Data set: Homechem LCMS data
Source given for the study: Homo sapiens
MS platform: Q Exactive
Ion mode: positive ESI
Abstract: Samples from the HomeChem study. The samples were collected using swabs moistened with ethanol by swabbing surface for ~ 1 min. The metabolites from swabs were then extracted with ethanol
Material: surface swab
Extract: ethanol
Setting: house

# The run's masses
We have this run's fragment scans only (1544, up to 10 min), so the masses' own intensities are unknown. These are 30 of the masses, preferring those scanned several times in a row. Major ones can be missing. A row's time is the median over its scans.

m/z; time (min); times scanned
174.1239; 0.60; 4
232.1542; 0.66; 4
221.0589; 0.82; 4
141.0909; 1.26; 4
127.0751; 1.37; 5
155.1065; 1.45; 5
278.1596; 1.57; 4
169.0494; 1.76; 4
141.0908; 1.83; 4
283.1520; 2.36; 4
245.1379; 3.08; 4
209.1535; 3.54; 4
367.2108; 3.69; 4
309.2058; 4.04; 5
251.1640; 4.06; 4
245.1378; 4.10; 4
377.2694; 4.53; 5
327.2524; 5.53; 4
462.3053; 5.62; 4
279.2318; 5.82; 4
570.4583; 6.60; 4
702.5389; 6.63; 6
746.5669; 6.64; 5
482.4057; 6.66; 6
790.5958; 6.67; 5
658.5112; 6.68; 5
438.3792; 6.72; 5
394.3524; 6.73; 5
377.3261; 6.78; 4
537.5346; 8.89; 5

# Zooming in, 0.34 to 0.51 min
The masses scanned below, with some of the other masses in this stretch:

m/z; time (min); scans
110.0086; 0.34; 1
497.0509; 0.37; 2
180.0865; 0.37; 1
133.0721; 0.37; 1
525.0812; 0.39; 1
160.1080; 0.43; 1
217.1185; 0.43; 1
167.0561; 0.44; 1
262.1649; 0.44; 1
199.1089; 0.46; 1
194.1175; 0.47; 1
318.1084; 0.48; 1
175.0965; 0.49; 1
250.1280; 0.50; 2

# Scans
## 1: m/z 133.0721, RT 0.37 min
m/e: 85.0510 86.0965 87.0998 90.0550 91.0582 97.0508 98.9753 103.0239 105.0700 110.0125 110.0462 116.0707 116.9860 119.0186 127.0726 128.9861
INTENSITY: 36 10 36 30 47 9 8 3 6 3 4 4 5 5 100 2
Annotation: Best ion formula, uncertain: C3H9N4O2+. This ion alone may not settle the call. Much of the strong signal is not assigned to this ion.

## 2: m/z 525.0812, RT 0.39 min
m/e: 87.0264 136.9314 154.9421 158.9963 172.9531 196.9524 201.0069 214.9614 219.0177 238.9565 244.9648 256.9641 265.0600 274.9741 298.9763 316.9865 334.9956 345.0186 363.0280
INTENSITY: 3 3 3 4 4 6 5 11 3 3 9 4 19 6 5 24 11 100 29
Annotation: Neutral losses: C6H10O5 to 363.0280, C6H12O6 to 345.0186. No confident formula. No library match.

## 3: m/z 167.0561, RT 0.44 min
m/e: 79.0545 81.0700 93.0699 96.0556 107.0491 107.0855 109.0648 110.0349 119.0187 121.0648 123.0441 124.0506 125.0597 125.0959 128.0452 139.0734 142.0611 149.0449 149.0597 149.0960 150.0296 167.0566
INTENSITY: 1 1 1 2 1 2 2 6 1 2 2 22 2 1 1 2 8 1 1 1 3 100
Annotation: C6H7N4O2+; most likely C6H6N4O2 as [M+H]+. No structure assigned.
Peak formulas, by exact mass:
167.0566 C6H7N4O2+ (precursor)
150.0296 C6H4N3O2+ loss of NH3
128.0452 C4H6N3O2+ loss of C2HN
124.0506 C5H6N3O+ loss of HNCO
110.0349 C4H4N3O+ loss of C2H3NO
96.0556 C4H6N3+ loss of C2HNO2

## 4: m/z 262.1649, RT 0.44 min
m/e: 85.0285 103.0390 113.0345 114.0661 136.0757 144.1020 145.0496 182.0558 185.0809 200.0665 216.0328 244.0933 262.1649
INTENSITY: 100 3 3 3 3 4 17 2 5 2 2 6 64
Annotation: acylcarnitine; CAR 5:0;O; C12H23NO5; [M+H]+.
Peak formulas, by exact mass:
262.1649 C12H24NO5+ (precursor)
185.0809 C9H13O4+
145.0496 C6H9O4+
85.0285 C4H5O2+

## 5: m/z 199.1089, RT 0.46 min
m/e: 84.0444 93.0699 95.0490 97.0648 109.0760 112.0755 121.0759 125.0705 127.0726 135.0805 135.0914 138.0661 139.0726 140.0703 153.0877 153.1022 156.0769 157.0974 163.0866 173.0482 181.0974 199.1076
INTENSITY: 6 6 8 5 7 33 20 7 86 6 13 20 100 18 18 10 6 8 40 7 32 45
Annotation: Neutral losses: H2O to 181.0974. Small ions: 157.0974 C7H13N2O2+, 153.1022 C8H13N2O+, 140.0703 C7H10NO2+, 125.0705 C6H9N2O+, 121.0759 C7H9N2+, 112.0755 C6H10NO+, 109.0760 C6H9N2+, 97.0648 C6H9O+, 95.0490 C6H7O+, 93.0699 C7H9+, 84.0444 C4H6NO+. No confident formula. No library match.

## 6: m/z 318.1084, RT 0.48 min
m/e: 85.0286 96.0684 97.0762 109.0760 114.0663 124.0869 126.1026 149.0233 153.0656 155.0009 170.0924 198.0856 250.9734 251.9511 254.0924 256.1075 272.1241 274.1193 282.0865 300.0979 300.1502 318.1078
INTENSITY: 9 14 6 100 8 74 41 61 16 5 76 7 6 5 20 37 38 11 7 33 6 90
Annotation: C15H16N3O5+; most likely C15H15N3O5 as [M+H]+. No structure assigned.
Peak formulas, by exact mass:
318.1078 C15H16N3O5+ (precursor)
300.0979 C15H14N3O4+ loss of H2O
282.0865 C15H12N3O3+ loss of 2 H2O
274.1193 C14H16N3O3+ loss of CO2
256.1075 C14H14N3O2+ loss of CH2O3
254.0924 C14H12N3O2+ loss of CH2O2 + H2O
170.0924 C7H12N3O2+
153.0656 C7H9N2O2+
149.0233 C8H5O3+
124.0869 C6H10N3+
114.0663 C4H8N3O+
109.0760 C6H9N2+
97.0762 C5H9N2+
85.0286 C4H5O2+

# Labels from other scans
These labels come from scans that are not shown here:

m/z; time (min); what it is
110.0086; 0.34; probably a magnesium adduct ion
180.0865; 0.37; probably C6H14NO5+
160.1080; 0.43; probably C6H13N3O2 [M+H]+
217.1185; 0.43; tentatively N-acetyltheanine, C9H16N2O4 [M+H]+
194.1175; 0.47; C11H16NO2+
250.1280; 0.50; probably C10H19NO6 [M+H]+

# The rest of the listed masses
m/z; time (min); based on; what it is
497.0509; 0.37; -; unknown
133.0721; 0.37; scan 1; tentatively C3H9N4O2+ (the spectrum may be mixed)
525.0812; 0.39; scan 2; unknown
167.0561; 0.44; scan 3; probably C6H6N4O2 [M+H]+
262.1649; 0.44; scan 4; CAR 5:0;O, C12H23NO5 [M+H]+
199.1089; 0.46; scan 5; unknown
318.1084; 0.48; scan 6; probably C15H15N3O5 [M+H]+
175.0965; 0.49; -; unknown